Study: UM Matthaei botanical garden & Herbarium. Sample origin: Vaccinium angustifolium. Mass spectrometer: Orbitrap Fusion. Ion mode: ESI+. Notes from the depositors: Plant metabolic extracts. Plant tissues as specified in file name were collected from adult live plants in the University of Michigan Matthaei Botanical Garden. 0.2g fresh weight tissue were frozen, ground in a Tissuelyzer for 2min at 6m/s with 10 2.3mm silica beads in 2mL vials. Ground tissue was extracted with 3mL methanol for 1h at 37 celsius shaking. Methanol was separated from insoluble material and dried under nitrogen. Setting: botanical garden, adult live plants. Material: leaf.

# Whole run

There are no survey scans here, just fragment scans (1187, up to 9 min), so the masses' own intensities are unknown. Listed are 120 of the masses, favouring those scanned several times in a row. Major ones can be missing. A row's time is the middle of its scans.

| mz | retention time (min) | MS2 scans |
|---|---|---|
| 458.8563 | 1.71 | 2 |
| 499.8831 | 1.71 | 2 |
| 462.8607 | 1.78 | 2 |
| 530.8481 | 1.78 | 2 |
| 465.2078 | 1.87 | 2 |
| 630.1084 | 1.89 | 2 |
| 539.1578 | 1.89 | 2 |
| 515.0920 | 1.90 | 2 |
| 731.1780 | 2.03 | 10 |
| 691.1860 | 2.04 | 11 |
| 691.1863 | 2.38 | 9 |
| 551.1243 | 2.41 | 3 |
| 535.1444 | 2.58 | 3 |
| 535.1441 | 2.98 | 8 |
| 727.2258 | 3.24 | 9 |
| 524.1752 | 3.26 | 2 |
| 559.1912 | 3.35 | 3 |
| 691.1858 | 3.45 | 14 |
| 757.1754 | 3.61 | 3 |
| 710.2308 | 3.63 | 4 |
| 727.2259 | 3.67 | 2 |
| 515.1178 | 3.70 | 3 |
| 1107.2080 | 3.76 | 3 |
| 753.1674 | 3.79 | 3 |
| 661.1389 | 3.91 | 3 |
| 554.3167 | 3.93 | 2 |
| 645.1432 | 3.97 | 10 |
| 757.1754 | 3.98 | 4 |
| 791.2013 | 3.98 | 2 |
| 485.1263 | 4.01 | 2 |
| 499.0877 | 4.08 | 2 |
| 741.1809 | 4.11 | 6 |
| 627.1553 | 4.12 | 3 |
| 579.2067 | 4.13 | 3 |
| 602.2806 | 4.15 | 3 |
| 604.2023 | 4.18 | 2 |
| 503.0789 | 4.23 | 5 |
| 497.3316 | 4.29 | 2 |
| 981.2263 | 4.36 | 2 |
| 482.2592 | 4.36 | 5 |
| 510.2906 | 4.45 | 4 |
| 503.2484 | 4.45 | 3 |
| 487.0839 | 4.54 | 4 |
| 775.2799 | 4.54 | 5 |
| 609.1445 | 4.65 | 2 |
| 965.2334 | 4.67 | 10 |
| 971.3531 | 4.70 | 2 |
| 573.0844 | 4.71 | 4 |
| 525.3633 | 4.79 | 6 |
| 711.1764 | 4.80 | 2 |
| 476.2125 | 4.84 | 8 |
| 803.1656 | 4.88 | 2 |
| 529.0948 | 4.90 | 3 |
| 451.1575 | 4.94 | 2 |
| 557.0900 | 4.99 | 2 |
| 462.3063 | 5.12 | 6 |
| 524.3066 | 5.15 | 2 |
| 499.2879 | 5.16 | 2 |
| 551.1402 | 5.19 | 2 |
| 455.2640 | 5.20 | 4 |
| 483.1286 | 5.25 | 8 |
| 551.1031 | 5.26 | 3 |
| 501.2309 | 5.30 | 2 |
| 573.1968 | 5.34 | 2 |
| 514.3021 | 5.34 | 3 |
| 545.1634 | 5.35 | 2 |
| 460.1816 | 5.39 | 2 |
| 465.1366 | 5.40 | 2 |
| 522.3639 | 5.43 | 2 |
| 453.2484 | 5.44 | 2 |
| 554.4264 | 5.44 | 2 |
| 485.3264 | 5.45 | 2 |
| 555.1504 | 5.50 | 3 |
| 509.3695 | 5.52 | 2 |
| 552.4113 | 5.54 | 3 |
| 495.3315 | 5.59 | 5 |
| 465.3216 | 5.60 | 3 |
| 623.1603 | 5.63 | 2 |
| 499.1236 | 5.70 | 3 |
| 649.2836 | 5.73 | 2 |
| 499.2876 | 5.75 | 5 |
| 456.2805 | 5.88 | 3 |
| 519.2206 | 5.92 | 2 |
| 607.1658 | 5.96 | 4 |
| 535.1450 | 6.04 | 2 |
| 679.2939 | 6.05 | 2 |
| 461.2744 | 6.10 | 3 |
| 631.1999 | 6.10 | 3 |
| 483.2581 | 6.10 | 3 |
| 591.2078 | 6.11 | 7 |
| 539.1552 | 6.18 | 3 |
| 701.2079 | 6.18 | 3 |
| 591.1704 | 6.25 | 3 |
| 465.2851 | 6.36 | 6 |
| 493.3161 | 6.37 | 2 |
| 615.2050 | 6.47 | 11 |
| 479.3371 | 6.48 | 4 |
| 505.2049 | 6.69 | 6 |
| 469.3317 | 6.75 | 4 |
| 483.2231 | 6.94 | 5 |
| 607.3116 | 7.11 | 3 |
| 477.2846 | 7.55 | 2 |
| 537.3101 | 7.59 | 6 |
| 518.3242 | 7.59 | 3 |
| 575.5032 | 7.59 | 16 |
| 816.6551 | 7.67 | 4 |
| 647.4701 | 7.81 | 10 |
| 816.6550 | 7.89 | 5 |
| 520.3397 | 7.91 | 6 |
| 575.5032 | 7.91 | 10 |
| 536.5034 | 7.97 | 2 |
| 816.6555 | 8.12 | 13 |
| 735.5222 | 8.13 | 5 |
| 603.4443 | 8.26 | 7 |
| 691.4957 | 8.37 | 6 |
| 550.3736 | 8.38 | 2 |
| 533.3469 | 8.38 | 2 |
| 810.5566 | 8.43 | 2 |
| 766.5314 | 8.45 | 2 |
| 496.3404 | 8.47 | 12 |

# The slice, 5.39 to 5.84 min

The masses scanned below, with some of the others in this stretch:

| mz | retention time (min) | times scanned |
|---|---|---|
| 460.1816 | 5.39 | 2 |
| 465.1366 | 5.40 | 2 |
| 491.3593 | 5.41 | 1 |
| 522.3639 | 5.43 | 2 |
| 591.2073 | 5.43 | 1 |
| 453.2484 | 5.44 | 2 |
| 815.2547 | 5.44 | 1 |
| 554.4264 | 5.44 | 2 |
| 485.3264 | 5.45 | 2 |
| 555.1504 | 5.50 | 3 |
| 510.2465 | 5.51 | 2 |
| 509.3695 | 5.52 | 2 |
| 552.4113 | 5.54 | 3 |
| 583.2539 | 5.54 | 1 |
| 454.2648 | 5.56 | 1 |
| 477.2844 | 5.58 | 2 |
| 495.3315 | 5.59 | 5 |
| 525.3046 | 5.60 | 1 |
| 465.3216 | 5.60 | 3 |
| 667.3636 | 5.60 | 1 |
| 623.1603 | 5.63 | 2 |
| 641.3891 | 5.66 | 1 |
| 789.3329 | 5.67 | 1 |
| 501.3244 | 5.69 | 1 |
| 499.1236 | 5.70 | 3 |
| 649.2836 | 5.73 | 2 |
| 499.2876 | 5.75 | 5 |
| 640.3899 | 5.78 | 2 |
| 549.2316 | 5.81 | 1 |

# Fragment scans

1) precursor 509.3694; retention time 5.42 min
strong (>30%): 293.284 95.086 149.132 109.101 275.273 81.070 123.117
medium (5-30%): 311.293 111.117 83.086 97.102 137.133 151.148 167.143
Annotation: By mass alone: 151.148 C11H19+, 149.132 C11H17+, 137.133 C10H17+, 123.117 C9H15+, 111.117 C8H15+, 109.101 C8H13+, 97.102 C7H13+, 95.086 C7H11+, 83.086 C6H11+, 81.070 C6H9+. Candidate ion formulas, none certain: C27H49N4O5+ 0.16. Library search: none.

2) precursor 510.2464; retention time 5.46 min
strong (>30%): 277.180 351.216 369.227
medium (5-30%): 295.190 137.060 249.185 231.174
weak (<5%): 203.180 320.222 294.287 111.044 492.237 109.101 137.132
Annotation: Losses from the precursor: C2H8NO4P to 369.227. Candidate ion formulas, none certain: C22H41NO10P+ 0.56; C29H36NO7+ 0.30; C27H37NNaO7+ 0.11. Assuming C22H41NO10P+: fragment formulas: 369.227 C20H33O6+, 351.216 C20H31O5+, 295.190 C17H27O4+, 277.180 C17H25O3+, 249.185 C16H25O2+, 231.174 C16H23O+, 137.060 C8H9O2+. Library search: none.

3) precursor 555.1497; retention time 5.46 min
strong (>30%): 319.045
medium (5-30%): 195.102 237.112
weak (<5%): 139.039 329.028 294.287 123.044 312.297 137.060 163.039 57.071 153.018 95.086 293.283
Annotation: C28H27O12+; most likely C28H26O12 as [M+H]+. No structure assigned. Estimated probability 0.94. Likely class: Diarylheptanoids.
Peak assignments: 319.045 C15H11O8+; 237.112 C13H17O4+; 195.102 C11H15O3+; 139.039 C7H7O3+

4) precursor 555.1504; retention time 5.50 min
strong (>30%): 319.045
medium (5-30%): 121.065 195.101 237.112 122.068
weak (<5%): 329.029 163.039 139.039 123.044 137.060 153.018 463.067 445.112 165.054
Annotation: C28H27O12+; most likely C28H26O12 as [M+H]+. No structure assigned. Estimated probability 0.96. Likely class: Diarylheptanoids.
Peak assignments: 319.045 C15H11O8+; 237.112 C13H17O4+; 195.101 C11H15O3+; 121.065 C8H9O+

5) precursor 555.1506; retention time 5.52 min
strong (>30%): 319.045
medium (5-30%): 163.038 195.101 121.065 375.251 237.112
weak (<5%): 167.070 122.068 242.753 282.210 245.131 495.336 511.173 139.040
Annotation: C28H27O12+; most likely C28H26O12 as [M+H]+. No structure assigned. Estimated probability 0.94. Likely class: Diarylheptanoids.
Peak assignments: 319.045 C15H11O8+; 237.112 C13H17O4+; 195.101 C11H15O3+; 167.070 C9H11O3+; 163.038 C9H7O3+; 121.065 C8H9O+

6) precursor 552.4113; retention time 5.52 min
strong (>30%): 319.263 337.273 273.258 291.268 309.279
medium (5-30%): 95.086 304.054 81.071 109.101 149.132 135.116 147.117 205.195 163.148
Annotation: By mass alone: 163.148 C12H19+, 149.132 C11H17+, 147.117 C11H15+, 135.116 C10H15+, 109.101 C8H13+, 95.086 C7H11+, 81.071 C6H9+. No formula scored well. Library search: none.

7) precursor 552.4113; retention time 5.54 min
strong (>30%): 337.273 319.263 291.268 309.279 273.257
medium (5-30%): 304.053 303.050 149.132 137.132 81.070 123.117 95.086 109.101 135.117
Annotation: By mass alone: 149.132 C11H17+, 137.132 C10H17+, 135.117 C10H15+, 123.117 C9H15+, 109.101 C8H13+, 95.086 C7H11+, 81.070 C6H9+. No formula scored well. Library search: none.

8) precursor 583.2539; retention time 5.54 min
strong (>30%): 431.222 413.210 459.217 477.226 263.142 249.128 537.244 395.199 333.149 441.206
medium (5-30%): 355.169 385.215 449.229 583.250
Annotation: Tentative composition C32H39O10+. Estimated probability 0.83.
Peak assignments: 583.250 C32H39O10+ precursor; 477.226 C29H33O6+ (loss of C3H6O4); 459.217 C29H31O5+ (loss of C3H8O5); 441.206 C29H29O4+; 431.222 C28H31O4+ (loss of C4H8O6); 413.210 C28H29O3+ (loss of C4H10O7); 385.215 C27H29O2+ (loss of C5H10O8); 355.169 C25H23O2+; 333.149 C22H21O3+; 263.142 C19H19O+; 249.128 C18H17O+

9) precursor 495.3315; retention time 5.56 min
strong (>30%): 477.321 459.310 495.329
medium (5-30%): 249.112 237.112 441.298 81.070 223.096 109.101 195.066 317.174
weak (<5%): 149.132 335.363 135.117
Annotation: Tentative composition C28H47O7+. Estimated probability 0.68.
Peak assignments: 495.329 C28H47O7+ precursor; 477.321 C28H45O6+ (loss of H2O); 459.310 C28H43O5+ (loss of 2 H2O); 249.112 C14H17O4+; 237.112 C13H17O4+; 223.096 C12H15O4+; 195.066 C10H11O4+; 149.132 C11H17+; 135.117 C10H15+; 109.101 C8H13+; 81.070 C6H9+

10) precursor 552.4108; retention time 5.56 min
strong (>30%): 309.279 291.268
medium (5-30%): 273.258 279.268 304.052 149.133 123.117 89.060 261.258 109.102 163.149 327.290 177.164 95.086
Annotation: By mass alone: 163.149 C12H19+, 149.133 C11H17+, 123.117 C9H15+, 109.102 C8H13+, 95.086 C7H11+, 89.060 C4H9O2+. No formula scored well. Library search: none.

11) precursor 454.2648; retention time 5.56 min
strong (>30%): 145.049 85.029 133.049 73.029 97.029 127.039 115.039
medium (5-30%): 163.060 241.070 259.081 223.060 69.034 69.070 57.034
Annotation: C20H40NO10+; most likely C20H36O10 as [M+NH4]+. No structure assigned. Estimated probability 1.00. Likely class: Fatty Acyls.
Peak assignments: 241.070 C11H13O6+; 223.060 C11H11O5+; 163.060 C6H11O5+; 145.049 C6H9O4+; 133.049 C5H9O4+; 127.039 C6H7O3+; 115.039 C5H7O3+; 97.029 C5H5O2+; 85.029 C4H5O2+; 73.029 C3H5O2+; 69.070 C5H9+; 69.034 C4H5O+; 57.034 C3H5O+

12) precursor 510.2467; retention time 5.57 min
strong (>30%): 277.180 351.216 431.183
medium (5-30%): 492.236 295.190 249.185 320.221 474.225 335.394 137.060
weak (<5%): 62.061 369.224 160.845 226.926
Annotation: Losses from the precursor: H2O to 492.236. Candidate ion formulas, none certain: C27H37NNaO7+ 0.84. The first would be C27H37NO7 as [M+Na]+. Assuming C27H37NNaO7+: peaks explained: 492.236 C27H35NNaO6+, 295.190 C17H27O4+, 277.180 C17H25O3+, 249.185 C16H25O2+, 137.060 C8H9O2+, 62.061 C2H8NO+. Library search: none.

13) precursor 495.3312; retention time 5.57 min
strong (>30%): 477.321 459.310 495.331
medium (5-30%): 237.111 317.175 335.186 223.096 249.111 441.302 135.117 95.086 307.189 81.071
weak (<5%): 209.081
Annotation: Tentative composition C28H47O7+. Estimated probability 0.68.
Peak assignments: 495.331 C28H47O7+ precursor; 477.321 C28H45O6+ (loss of H2O); 459.310 C28H43O5+ (loss of 2 H2O); 441.302 C28H41O4+ (loss of 3 H2O); 335.186 C19H27O5+ (loss of C9H20O2); 307.189 C18H27O4+ (loss of C10H20O3); 249.111 C14H17O4+; 237.111 C13H17O4+; 223.096 C12H15O4+; 209.081 C11H13O4+; 135.117 C10H15+; 95.086 C7H11+; 81.071 C6H9+

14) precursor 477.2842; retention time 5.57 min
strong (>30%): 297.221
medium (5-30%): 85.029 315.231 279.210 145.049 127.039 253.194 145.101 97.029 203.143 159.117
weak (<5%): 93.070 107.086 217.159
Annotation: The ion is C27H41O7+. Estimated probability 1.00. Likely class: Steroids and steroid derivatives.
Peak assignments: 315.231 C21H31O2+ (loss of C6H10O5); 297.221 C21H29O+ (loss of C6H12O6); 279.210 C21H27+ (loss of C6H14O7); 217.159 C15H21O+; 203.143 C14H19O+; 159.117 C12H15+; 145.101 C11H13+; 145.049 C6H9O4+; 127.039 C6H7O3+; 107.086 C8H11+; 97.029 C5H5O2+; 93.070 C7H9+; 85.029 C4H5O2+

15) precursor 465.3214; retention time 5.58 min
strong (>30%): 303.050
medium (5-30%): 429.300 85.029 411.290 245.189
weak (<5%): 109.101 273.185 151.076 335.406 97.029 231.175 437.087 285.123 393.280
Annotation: The ion is C27H45O6+. This scan alone may not settle the call. Much of the strong signal is not assigned to this ion.

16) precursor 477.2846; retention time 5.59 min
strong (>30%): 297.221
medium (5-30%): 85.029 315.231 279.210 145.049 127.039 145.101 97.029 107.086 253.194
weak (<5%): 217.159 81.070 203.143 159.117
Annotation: The ion is C27H41O7+. Estimated probability 1.00. Likely class: Steroids and steroid derivatives.
Peak assignments: 315.231 C21H31O2+ (loss of C6H10O5); 297.221 C21H29O+ (loss of C6H12O6); 279.210 C21H27+ (loss of C6H14O7); 253.194 C19H25+; 217.159 C15H21O+; 203.143 C14H19O+; 145.101 C11H13+; 145.049 C6H9O4+; 127.039 C6H7O3+; 107.086 C8H11+; 97.029 C5H5O2+; 85.029 C4H5O2+; 81.070 C6H9+

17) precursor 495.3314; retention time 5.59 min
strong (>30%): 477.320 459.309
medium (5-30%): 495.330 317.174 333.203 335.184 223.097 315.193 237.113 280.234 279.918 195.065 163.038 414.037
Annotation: The ion is C28H47O7+. This scan alone may not settle the call.

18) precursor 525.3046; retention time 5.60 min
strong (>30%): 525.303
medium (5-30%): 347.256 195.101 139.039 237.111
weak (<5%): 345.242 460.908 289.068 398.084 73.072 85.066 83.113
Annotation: C26H46NaO9+; most likely C26H46O9 as [M+Na]+. No structure assigned. Estimated probability 0.89. Likely class: Prenol lipids. This scan alone may not settle the call.
Peak assignments: 525.303 C26H46NaO9+ precursor; 347.256 C20H36NaO3+ (loss of C6H10O6); 345.242 C20H34NaO3+ (loss of C6H12O6); 195.101 C11H15O3+; 139.039 C7H7O3+; 85.066 C5H9O+

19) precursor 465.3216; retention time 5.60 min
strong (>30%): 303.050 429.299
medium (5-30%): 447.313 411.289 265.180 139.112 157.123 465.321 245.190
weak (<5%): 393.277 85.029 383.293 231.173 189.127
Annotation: The ion is C27H45O6+. This scan alone may not settle the call.

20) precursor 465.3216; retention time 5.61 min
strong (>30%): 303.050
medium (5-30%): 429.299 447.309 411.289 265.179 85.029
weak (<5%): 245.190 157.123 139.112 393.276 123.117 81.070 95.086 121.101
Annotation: The ion is C27H45O6+. This scan alone may not settle the call. Much of the strong signal is not assigned to this ion.

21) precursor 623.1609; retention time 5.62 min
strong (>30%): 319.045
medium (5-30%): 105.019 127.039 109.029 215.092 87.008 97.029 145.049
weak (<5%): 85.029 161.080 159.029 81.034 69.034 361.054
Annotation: The ion is C28H31O16+. Estimated probability 1.00. Likely class: Flavonoids.
Peak assignments: 319.045 C15H11O8+; 215.092 C10H15O5+; 145.049 C6H9O4+; 127.039 C6H7O3+; 109.029 C6H5O2+; 105.019 C3H5O4+; 97.029 C5H5O2+; 87.008 C3H3O3+

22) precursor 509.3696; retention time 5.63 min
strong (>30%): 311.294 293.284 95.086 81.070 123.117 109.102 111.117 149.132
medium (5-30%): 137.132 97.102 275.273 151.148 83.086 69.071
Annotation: Tentative composition C26H53O9+. Estimated probability 0.58.
Peak assignments: 311.294 C20H39O2+ (loss of C6H14O7); 275.273 C20H35+; 151.148 C11H19+; 149.132 C11H17+; 137.132 C10H17+; 123.117 C9H15+; 111.117 C8H15+; 109.102 C8H13+; 97.102 C7H13+; 95.086 C7H11+; 83.086 C6H11+; 81.070 C6H9+; 69.071 C5H9+

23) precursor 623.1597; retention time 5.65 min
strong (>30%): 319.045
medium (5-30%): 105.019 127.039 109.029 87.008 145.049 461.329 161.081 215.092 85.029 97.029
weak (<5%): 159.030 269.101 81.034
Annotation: C28H31O16+; most likely C28H30O16 as [M+H]+. No structure assigned. Estimated probability 0.98. Likely class: Flavonoids.
Peak assignments: 319.045 C15H11O8+; 215.092 C10H15O5+; 161.081 C7H13O4+; 145.049 C6H9O4+; 127.039 C6H7O3+; 109.029 C6H5O2+; 105.019 C3H5O4+; 97.029 C5H5O2+; 87.008 C3H3O3+; 85.029 C4H5O2+

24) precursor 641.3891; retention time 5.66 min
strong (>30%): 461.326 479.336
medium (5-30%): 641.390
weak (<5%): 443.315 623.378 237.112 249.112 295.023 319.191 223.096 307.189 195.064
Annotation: Losses from the precursor: C6H10O5 to 479.336, C6H12O6 to 461.326. Candidate ion formulas, none certain: C34H57O11+ 0.80. The first would be C34H56O11 as [M+H]+. Assuming C34H57O11+: fragment formulas: 479.336 C28H47O6+, 461.326 C28H45O5+, 443.315 C28H43O4+. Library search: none.

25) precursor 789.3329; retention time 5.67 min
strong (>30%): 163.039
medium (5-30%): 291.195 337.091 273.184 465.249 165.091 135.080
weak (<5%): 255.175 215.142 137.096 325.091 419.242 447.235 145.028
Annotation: Tentative composition C40H53O16+. Estimated probability 0.57.
Peak assignments: 465.249 C25H37O8+; 337.091 C16H17O8+; 291.195 C18H27O3+; 273.184 C18H25O2+; 255.175 C18H23O+; 165.091 C10H13O2+; 163.039 C9H7O3+; 135.080 C9H11O+

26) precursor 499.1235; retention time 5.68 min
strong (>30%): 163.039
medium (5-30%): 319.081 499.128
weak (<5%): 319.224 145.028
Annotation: [M+H-H2O]+ of C25H24O12: Isochlorogenic acid A, O=C(C=Cc1ccc(O)c(O)c1)OC1CC(O)(C(=O)O)CC(OC(=O)C=Cc2ccc(O)c(O)c2)C1O, or an isomer much like it. Estimated probability 0.93. Likely class: Organooxygen compounds.
Chance of each structure: Isochlorogenic acid A, O=C(C=Cc1ccc(O)c(O)c1)OC1CC(O)(C(=O)O)CC(OC(=O)C=Cc2ccc(O)c(O)c2)C1O as [M+H-H2O]+ (0.32); 3,4-di-O-caffeoylquinic acid, O=C(C=Cc1ccc(O)c(O)c1)OC1CC(O)(C(=O)O)CC(O)C1OC(=O)C=Cc1ccc(O)c(O)c1 as [M+H-H2O]+ (0.06); Cynarin, O=C(C=Cc1ccc(O)c(O)c1)OC1CC(OC(=O)C=Cc2ccc(O)c(O)c2)(C(=O)O)CC(O)C1O as [M+H-H2O]+ (0.06); 3,4-Dicaffeoyl-1,5-quinolactone, O=C(C=Cc1ccc(O)c(O)c1)OC1CC2(O)CC(OC2=O)C1OC(=O)C=Cc1ccc(O)c(O)c1 as [M+H]+ (0.05); not listed (0.51)
Peak assignments: 499.128 C25H23O11+ precursor; 319.081 C16H15O7+ (loss of C9H8O4); 163.039 C9H7O3+

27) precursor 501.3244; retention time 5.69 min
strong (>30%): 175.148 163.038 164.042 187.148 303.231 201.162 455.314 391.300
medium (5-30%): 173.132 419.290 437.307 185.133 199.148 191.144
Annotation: By mass alone: 173.132 C13H17+. No formula scored well. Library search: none.

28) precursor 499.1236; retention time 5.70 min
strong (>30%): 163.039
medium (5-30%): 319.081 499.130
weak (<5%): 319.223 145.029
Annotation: [M+H-H2O]+ of C25H24O12: Isochlorogenic acid A, O=C(C=Cc1ccc(O)c(O)c1)OC1CC(O)(C(=O)O)CC(OC(=O)C=Cc2ccc(O)c(O)c2)C1O, or an isomer much like it. Estimated probability 0.93. Likely class: Organooxygen compounds.
Chance of each structure: Isochlorogenic acid A, O=C(C=Cc1ccc(O)c(O)c1)OC1CC(O)(C(=O)O)CC(OC(=O)C=Cc2ccc(O)c(O)c2)C1O as [M+H-H2O]+ (0.32); 3,4-di-O-caffeoylquinic acid, O=C(C=Cc1ccc(O)c(O)c1)OC1CC(O)(C(=O)O)CC(O)C1OC(=O)C=Cc1ccc(O)c(O)c1 as [M+H-H2O]+ (0.06); Cynarin, O=C(C=Cc1ccc(O)c(O)c1)OC1CC(OC(=O)C=Cc2ccc(O)c(O)c2)(C(=O)O)CC(O)C1O as [M+H-H2O]+ (0.06); 3,4-Dicaffeoyl-1,5-quinolactone, O=C(C=Cc1ccc(O)c(O)c1)OC1CC2(O)CC(OC2=O)C1OC(=O)C=Cc1ccc(O)c(O)c1 as [M+H]+ (0.05); not listed (0.51)
Peak assignments: 499.130 C25H23O11+ precursor; 319.081 C16H15O7+ (loss of C9H8O4); 163.039 C9H7O3+

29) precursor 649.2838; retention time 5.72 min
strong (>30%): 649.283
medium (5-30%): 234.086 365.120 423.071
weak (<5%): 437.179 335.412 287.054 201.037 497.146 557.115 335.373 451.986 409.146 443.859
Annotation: C31H46NaO13+; most likely C31H46O13 as [M+Na]+. No structure assigned. This scan alone may not settle the call. Estimated probability 0.78.
Peak assignments: 649.283 C31H46NaO13+ precursor; 409.146 C18H26NaO9+; 365.120 C16H22NaO8+; 287.054 C13H12NaO6+; 234.086 C11H15NaO4+•; 201.037 C6H10NaO6+

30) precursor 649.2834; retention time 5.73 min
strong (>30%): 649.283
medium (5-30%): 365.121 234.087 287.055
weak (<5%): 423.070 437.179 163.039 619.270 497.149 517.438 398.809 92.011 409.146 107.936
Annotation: Tentative composition C31H46NaO13+. Estimated probability 0.61.
Peak assignments: 649.283 C31H46NaO13+ precursor; 437.179 C20H30NaO9+; 409.146 C18H26NaO9+; 365.121 C16H22NaO8+; 287.055 C15H11O6+; 234.087 C11H15NaO4+•; 163.039 C9H7O3+

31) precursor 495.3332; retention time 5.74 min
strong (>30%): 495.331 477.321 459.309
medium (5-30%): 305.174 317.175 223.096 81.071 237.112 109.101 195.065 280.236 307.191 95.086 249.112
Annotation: Tentative composition C28H47O7+. Estimated probability 0.68.
Peak assignments: 495.331 C28H47O7+ precursor; 477.321 C28H45O6+ (loss of H2O); 459.309 C28H43O5+ (loss of 2 H2O); 307.191 C18H27O4+ (loss of C10H20O3); 305.174 C18H25O4+ (loss of C10H22O3); 249.112 C14H17O4+; 237.112 C13H17O4+; 223.096 C12H15O4+; 195.065 C10H11O4+; 109.101 C8H13+; 95.086 C7H11+; 81.071 C6H9+

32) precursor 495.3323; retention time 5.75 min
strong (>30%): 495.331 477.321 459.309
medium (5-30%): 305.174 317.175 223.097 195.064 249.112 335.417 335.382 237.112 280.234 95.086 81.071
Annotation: Tentative composition C28H47O7+. Estimated probability 0.68.
Peak assignments: 495.331 C28H47O7+ precursor; 477.321 C28H45O6+ (loss of H2O); 305.174 C18H25O4+ (loss of C10H22O3); 249.112 C14H17O4+; 237.112 C13H17O4+; 223.097 C12H15O4+; 95.086 C7H11+; 81.071 C6H9+

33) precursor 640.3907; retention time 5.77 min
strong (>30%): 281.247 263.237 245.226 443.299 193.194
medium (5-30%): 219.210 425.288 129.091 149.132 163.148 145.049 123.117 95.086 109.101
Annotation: C30H58NO13+; most likely C30H54O13 as [M+NH4]+. No structure assigned. Estimated probability 0.74.
Chance of each structure for C30H54O13 [M+NH4]+: 17-hydroxyoctadec-9-enoic acid 17-O-sophoroside, CC(CCCCCCC=CCCCCCCCC(=O)O)OC1OC(CO)C(O)C(O)C1OC1OC(CO)C(O)C(O)C1O (0.31); 18-hydroxyoctadec-9-enoic acid 18-O-sophoroside, O=C(O)CCCCCCCC=CCCCCCCCCOC1OC(CO)C(O)C(O)C1OC1OC(CO)C(O)C(O)C1O (0.10); CC(=CCCC(C)OC1OC(CO)C(O)C(O)C1O)CCC=C(C)CCC(OC1OC(CO)C(O)C(O)C1O)C(C)(C)O (0.10); CC(CCCCCCC=CCCCCCCCC(=O)OC1OC(CO)C(O)C(O)C1O)OC1OC(CO)C(O)C(O)C1O (0.07); not listed (0.42)
Peak assignments: 443.299 C24H43O7+ (loss of C6H15NO6); 281.247 C18H33O2+; 263.237 C18H31O+; 245.226 C18H29+; 219.210 C16H27+; 163.148 C12H19+; 149.132 C11H17+; 145.049 C6H9O4+; 129.091 C7H13O2+; 123.117 C9H15+; 109.101 C8H13+; 95.086 C7H11+

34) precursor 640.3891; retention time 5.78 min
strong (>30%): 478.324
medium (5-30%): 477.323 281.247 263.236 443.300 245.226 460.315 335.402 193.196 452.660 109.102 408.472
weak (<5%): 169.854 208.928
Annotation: Tentative composition C30H58NO13+. This scan alone may not settle the call.

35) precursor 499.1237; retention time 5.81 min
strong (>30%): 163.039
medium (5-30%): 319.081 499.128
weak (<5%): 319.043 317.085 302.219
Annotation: Tentatively Isochlorogenic acid A, O=C(C=Cc1ccc(O)c(O)c1)OC1CC(O)(C(=O)O)CC(OC(=O)C=Cc2ccc(O)c(O)c2)C1O or a related isomer (C25H24O12, [M+H-H2O]+). Estimated probability 0.66.
Chance of each structure: Isochlorogenic acid A, O=C(C=Cc1ccc(O)c(O)c1)OC1CC(O)(C(=O)O)CC(OC(=O)C=Cc2ccc(O)c(O)c2)C1O as [M+H-H2O]+ (0.42); Cynarin, O=C(C=Cc1ccc(O)c(O)c1)OC1CC(OC(=O)C=Cc2ccc(O)c(O)c2)(C(=O)O)CC(O)C1O as [M+H-H2O]+ (0.11); 3,4-Dicaffeoyl-1,5-quinolactone, O=C(C=Cc1ccc(O)c(O)c1)OC1CC2(O)CC(OC2=O)C1OC(=O)C=Cc1ccc(O)c(O)c1 as [M+H]+ (0.11); 3,4-di-O-caffeoylquinic acid, O=C(C=Cc1ccc(O)c(O)c1)OC1CC(O)(C(=O)O)CC(O)C1OC(=O)C=Cc1ccc(O)c(O)c1 as [M+H-H2O]+ (0.10); O=C(C=Cc1ccc(O)c(O)c1)OC1C=C(C(=O)O)CC(OC(=O)C=Cc2ccc(O)c(O)c2)C1O as [M+H]+ (0.08); not listed (0.18)
Peak assignments: 499.128 C25H23O11+ precursor; 319.081 C16H15O7+ (loss of C9H8O4); 163.039 C9H7O3+

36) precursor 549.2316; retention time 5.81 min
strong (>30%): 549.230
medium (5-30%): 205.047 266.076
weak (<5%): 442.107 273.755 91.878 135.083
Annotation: Tentative composition C26H38NaO11+. This scan alone may not settle the call. Estimated probability 0.85.
Chance of each structure for C26H38O11 [M+Na]+: C=CC(C)(O)CCC=C(C)C(=O)OCC1CCC2C(C=O)=COC(OC3OC(CO)C(O)C(O)C3O)C12 (0.21); CC(=CCO)CCC=C(C)C(=O)OC1CC(C)C2C(OC3OC(CO)C(O)C(O)C3O)OC=C(C=O)C12 (0.06); not listed (0.73)
Peak assignments: 549.230 C26H38NaO11+ precursor; 266.076 C11H15NaO6+•; 205.047 C9H10NaO4+

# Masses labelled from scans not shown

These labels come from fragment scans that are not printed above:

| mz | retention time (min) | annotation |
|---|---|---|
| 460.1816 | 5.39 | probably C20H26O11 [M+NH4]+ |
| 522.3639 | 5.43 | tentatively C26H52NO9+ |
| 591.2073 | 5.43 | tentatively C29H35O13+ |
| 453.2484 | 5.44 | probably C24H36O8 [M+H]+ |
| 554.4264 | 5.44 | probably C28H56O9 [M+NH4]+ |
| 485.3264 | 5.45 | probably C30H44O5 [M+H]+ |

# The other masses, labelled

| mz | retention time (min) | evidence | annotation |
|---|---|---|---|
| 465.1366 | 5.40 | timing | probably [M+Na]+ of the molecule that gives 460.1816 (C20H26O11) |
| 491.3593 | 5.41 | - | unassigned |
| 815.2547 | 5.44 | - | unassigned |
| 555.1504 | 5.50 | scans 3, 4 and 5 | probably C28H26O12 [M+H]+ |
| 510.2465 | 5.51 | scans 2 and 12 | unassigned |
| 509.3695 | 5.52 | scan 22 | tentatively C26H53O9+ |
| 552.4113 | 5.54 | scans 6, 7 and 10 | unassigned |
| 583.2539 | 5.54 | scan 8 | tentatively C32H39O10+ |
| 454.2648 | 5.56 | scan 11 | probably C20H36O10 [M+NH4]+ |
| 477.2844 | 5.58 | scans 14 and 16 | C27H41O7+ |
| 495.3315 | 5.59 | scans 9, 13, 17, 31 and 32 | tentatively C28H47O7+ |
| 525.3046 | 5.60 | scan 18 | probably C26H46O9 [M+Na]+ |
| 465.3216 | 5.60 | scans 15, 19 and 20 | probably C27H45O6+ (the spectrum may be mixed) |
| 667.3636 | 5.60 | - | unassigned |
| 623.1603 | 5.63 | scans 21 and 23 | probably C28H30O16 [M+H]+ |
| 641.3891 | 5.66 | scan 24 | unassigned |
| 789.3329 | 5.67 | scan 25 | tentatively C40H53O16+ |
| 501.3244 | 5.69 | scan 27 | unassigned |
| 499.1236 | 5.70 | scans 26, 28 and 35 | Isochlorogenic acid A or an isomer, C25H24O12 [M+H-H2O]+ |
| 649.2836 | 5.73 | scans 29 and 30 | probably C31H46O13 [M+Na]+ |
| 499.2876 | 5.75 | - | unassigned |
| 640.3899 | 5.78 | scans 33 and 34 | probably C30H54O13 [M+NH4]+ |
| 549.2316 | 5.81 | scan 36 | tentatively C26H38NaO11+ |

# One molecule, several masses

- At 5.39 min, 2 masses probably come from one molecule, C20H26O11: 460.1816 [M+NH4]+ and 465.1366 [M+Na]+.